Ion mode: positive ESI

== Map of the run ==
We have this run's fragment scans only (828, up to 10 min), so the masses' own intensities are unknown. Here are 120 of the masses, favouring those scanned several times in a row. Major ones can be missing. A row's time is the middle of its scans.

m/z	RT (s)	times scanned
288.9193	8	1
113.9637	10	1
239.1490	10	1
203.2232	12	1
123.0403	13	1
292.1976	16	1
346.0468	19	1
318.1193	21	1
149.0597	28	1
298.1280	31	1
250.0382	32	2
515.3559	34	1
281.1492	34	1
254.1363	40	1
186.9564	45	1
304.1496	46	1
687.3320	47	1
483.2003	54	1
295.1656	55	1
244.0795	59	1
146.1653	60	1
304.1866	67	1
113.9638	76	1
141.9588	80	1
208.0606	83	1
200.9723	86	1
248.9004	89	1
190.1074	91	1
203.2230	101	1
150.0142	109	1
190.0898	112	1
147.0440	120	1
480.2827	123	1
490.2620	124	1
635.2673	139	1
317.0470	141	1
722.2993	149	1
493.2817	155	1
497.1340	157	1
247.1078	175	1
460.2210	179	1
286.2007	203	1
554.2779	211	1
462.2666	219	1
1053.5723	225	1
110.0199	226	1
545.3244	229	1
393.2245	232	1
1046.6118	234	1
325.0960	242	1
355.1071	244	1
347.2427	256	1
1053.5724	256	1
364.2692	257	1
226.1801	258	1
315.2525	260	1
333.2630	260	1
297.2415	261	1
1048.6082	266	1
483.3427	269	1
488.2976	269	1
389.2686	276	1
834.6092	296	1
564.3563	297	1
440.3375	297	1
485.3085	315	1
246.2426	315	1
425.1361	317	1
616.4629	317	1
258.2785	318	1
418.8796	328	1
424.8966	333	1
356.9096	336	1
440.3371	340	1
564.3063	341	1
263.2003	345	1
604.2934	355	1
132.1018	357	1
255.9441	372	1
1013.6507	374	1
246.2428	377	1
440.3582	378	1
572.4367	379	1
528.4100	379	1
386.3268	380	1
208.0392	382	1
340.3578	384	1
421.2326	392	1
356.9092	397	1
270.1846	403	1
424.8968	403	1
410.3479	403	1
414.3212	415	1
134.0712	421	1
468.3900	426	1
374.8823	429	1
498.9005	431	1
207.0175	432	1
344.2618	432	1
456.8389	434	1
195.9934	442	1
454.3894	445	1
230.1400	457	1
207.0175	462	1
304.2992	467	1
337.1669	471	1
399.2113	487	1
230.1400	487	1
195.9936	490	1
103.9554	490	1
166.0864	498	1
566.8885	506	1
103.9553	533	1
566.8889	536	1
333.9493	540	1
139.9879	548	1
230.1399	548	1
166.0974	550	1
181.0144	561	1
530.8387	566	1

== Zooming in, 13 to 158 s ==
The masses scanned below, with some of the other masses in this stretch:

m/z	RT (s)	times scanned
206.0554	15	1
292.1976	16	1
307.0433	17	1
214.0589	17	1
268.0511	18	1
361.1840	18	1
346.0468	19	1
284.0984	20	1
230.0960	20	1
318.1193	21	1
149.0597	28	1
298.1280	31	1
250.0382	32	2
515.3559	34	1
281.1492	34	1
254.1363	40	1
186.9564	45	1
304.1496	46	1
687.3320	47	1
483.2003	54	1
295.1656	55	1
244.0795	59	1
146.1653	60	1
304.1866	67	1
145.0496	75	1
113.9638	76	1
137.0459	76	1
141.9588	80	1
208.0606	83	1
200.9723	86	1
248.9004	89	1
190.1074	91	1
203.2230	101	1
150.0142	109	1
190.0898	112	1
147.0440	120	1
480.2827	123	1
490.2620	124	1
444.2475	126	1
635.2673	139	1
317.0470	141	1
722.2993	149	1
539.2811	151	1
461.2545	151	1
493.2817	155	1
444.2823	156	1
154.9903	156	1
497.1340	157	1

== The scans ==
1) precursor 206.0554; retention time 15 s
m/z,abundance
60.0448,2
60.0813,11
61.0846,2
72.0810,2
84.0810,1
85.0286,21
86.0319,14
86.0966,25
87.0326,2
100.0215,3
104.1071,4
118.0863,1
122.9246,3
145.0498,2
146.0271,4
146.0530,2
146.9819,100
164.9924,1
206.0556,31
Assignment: Losses from the precursor: C3H9N to 146.9819. [M+Na]+ of C5H14NO4P; best candidate, uncertain: Phosphocholine, C[N+](C)(C)CCOP(=O)([O-])O. (p = 0.66).
Possible structures for C5H14NO4P [M+Na]+ (probability):
Phosphocholine, C[N+](C)(C)CCOP(=O)([O-])O 0.66
none of these 0.34

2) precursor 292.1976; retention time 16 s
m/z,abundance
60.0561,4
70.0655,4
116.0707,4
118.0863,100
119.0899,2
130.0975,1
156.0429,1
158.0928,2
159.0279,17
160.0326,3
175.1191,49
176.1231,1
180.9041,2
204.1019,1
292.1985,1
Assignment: Tentative composition C11H26N5O4+. This ion alone may not settle the call. (p = 0.59)

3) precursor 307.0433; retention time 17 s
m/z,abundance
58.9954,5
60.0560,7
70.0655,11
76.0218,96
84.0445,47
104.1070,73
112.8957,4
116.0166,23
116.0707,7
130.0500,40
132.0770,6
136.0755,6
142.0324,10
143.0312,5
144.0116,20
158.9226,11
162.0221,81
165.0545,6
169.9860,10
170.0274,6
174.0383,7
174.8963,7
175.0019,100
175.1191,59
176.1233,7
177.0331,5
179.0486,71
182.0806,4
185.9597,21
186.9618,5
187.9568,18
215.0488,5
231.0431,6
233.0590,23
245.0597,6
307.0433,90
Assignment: Losses from the precursor: C5H8O4 to 175.0019. Small ions: 130.0500 C5H8NO3+, 116.0707 C5H10NO2+, 104.1070 C5H14NO+, 84.0445 C4H6NO+, 70.0655 C4H8N+.

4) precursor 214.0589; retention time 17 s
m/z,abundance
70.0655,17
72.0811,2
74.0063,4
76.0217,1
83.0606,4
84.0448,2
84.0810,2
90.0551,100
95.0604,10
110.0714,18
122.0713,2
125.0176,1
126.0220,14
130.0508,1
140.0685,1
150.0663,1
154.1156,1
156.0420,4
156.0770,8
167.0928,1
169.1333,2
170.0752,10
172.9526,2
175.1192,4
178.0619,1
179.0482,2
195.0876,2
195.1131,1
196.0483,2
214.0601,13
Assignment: Tentative composition C6H13KN3O3+. A better scan would help confirm this. (p = 0.74).
Possible structures for C6H13N3O3 [M+K]+ (probability):
Citrulline, NC(=O)NCCCC(N)C(=O)O 0.18
none of these 0.82

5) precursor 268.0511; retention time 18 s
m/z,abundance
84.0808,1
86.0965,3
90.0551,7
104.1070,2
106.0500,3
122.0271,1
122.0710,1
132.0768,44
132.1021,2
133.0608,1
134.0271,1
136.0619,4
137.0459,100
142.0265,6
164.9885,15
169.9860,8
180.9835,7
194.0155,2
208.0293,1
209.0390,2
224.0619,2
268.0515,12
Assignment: Tentative composition C9H15KN3O2S+. This ion alone may not settle the call.

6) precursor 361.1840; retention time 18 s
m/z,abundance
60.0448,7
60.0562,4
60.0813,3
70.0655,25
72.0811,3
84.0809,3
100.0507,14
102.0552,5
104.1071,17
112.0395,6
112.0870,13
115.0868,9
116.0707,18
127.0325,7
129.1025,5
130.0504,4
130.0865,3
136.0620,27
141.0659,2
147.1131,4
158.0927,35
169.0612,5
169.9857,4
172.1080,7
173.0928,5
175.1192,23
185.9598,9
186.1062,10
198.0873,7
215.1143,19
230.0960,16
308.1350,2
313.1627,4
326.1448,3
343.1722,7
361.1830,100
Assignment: Tentative composition C13H25N6O6+. (p = 0.69)

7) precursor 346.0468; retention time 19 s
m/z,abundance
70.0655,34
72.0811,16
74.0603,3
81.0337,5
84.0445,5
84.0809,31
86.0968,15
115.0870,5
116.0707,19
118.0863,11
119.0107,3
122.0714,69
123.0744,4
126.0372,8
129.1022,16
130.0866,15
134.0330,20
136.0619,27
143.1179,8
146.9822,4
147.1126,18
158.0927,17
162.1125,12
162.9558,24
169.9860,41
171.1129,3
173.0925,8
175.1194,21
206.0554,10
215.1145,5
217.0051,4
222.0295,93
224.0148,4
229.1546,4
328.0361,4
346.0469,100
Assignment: Small ions: 136.0619 C5H6N5+, 122.0714 C6H8N3+, 116.0707 C5H10NO2+, 84.0809 C5H10N+, 70.0655 C4H8N+.

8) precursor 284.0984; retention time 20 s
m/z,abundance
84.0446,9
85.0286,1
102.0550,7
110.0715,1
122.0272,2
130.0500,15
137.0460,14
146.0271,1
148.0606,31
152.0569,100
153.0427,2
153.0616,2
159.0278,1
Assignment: Losses from the precursor: C5H8O4 to 152.0569. [M+H]+ of C10H13N5O5; best candidate, uncertain: Guanosine, Nc1nc2c(ncn2C2OC(CO)C(O)C2O)c(=O)[nH]1. (p = 0.70).
Possible structures for C10H13N5O5 [M+H]+ (probability):
Guanosine, Nc1nc2c(ncn2C2OC(CO)C(O)C2O)c(=O)[nH]1 0.70
none of these 0.30

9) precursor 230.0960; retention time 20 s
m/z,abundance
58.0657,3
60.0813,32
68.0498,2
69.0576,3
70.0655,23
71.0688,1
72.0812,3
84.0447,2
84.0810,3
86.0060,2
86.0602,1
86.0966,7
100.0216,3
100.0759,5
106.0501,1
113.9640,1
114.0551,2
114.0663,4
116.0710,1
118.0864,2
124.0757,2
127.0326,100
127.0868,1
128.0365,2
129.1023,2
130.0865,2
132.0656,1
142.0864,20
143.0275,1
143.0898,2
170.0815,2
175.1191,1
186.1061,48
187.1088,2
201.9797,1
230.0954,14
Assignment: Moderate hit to Ergothioneine, C[N+](C)(C)C(Cc1c[nH]c(=S)[nH]1)C(=O)[O-]; C9H15N3O2S as [M+H]+. The formula is firmer than the structure.

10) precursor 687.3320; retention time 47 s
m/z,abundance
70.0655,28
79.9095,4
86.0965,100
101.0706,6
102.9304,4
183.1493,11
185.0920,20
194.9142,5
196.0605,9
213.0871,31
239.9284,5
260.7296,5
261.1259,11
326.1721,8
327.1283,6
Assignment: Tentative composition C28H47N8O12+. (p = 0.65)

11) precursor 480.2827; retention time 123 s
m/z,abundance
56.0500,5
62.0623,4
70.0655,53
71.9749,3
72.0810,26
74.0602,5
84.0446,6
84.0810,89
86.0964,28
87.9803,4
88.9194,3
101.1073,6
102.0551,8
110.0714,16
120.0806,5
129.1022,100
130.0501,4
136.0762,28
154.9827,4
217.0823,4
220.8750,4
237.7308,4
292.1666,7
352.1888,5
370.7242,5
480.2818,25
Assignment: C23H38N5O6+; most likely C23H37N5O6 as [M+H]+. No structure assigned. (p = 0.73)

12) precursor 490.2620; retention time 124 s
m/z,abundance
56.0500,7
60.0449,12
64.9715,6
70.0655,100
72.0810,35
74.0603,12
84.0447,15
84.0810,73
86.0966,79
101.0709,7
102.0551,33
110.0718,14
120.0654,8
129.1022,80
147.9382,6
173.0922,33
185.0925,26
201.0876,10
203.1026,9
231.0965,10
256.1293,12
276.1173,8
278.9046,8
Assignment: Small ions: 129.1022 C6H13N2O+, 86.0966 C5H12N+, 84.0810 C5H10N+, 72.0810 C4H10N+, 70.0655 C4H8N+.

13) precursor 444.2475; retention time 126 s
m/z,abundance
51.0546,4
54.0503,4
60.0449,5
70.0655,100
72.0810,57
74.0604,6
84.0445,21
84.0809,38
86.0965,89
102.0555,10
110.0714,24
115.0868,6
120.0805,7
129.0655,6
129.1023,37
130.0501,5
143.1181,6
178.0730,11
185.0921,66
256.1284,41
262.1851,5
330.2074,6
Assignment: Small ions: 129.1023 C6H13N2O+, 86.0965 C5H12N+, 84.0809 C5H10N+, 72.0810 C4H10N+, 70.0655 C4H8N+.

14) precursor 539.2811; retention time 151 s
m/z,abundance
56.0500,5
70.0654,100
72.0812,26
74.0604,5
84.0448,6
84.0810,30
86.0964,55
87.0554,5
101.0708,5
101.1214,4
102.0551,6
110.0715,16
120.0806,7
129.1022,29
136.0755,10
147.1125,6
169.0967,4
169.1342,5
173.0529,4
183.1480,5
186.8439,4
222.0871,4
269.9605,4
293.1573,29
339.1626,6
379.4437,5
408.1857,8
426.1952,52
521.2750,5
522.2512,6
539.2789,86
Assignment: Tentative composition C22H40N6NaO8+. This ion alone may not settle the call. (p = 0.66)

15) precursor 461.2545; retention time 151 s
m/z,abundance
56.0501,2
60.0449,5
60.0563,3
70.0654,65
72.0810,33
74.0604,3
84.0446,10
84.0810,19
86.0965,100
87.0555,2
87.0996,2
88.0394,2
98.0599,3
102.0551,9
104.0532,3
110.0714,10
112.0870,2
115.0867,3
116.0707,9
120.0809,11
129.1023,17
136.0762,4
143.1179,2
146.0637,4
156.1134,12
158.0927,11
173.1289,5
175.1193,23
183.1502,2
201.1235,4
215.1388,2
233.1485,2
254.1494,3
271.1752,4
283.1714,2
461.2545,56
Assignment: C19H37N6O5S+; most likely C19H36N6O5S as [M+H]+. No structure assigned. A better scan would help confirm this. (p = 0.78)

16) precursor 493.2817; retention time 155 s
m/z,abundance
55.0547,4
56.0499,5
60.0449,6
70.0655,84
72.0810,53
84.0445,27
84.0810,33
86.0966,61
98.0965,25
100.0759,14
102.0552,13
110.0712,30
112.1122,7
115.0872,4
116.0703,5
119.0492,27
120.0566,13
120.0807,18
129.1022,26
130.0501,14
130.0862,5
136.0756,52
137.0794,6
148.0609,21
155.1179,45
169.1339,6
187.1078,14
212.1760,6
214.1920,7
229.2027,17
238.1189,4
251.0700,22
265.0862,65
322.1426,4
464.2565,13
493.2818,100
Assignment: Tentative composition C28H37N4O4+. (p = 0.50).
Possible structures for C28H36N4O4 [M+H]+ (probability):
O=C1C2c3cc(ccc3OC2c2ccc(O)cc2)C2CC(O)=NCCCN1CCCCNCCCN2 0.21
none of these 0.79

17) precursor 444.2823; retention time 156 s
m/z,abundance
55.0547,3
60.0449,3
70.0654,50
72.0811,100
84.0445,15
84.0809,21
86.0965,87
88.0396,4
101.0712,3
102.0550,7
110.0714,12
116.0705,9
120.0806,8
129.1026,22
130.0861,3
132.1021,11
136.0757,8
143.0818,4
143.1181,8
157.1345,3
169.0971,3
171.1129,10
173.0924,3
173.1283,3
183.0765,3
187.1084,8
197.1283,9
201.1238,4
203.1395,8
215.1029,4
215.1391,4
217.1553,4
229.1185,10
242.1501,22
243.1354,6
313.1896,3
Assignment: Tentative composition C20H38N5O6+. (p = 0.71)

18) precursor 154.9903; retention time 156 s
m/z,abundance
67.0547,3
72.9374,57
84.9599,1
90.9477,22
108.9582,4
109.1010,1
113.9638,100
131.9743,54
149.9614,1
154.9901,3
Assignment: Reads as inorganic or metal-containing ion. (p = 0.80)

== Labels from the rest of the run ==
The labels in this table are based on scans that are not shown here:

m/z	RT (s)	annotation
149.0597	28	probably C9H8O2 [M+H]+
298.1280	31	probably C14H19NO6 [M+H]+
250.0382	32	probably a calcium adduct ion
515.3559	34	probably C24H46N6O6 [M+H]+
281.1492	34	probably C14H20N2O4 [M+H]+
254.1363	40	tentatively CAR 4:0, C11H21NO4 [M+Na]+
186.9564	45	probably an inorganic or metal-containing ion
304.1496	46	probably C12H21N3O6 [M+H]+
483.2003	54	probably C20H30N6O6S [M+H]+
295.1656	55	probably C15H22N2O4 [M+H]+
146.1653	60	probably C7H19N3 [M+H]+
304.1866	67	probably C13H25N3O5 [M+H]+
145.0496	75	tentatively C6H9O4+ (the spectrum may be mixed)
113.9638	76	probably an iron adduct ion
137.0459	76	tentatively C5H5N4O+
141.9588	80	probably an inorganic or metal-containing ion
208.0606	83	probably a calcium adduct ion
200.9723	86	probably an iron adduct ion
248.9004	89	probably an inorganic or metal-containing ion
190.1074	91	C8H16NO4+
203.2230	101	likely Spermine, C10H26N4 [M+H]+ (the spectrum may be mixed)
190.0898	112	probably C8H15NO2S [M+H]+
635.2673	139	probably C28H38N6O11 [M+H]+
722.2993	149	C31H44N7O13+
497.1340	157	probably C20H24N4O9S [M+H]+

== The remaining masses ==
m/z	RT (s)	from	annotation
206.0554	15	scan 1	tentatively Phosphocholine, C5H14NO4P [M+Na]+
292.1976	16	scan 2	tentatively C11H26N5O4+
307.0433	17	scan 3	unassigned
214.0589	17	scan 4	tentatively C6H13KN3O3+
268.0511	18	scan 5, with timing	probably [M+K]+ of the molecule that gives 230.0960 (tentatively Ergothioneine or an isomer)
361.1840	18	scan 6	tentatively C13H25N6O6+
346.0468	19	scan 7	unassigned
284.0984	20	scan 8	tentatively Guanosine, C10H13N5O5 [M+H]+
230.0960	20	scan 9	tentatively Ergothioneine or an isomer, C9H15N3O2S [M+H]+
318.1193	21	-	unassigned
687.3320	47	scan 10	tentatively C28H47N8O12+
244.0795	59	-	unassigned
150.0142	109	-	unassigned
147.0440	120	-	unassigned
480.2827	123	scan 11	probably C23H37N5O6 [M+H]+
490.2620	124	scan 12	unassigned
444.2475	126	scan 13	unassigned
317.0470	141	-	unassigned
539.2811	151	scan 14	tentatively C22H40N6NaO8+
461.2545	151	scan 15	probably C19H36N6O5S [M+H]+
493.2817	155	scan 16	tentatively C28H37N4O4+
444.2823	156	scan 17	tentatively C20H38N5O6+
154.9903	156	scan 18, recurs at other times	probably an inorganic or metal-containing ion (perhaps background, or a peak's tail)

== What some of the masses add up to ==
- At 20 s, 2 masses probably come from one molecule, tentatively Ergothioneine or an isomer (C9H15N3O2S): 230.0960 [M+H]+ and 268.0511 [M+K]+.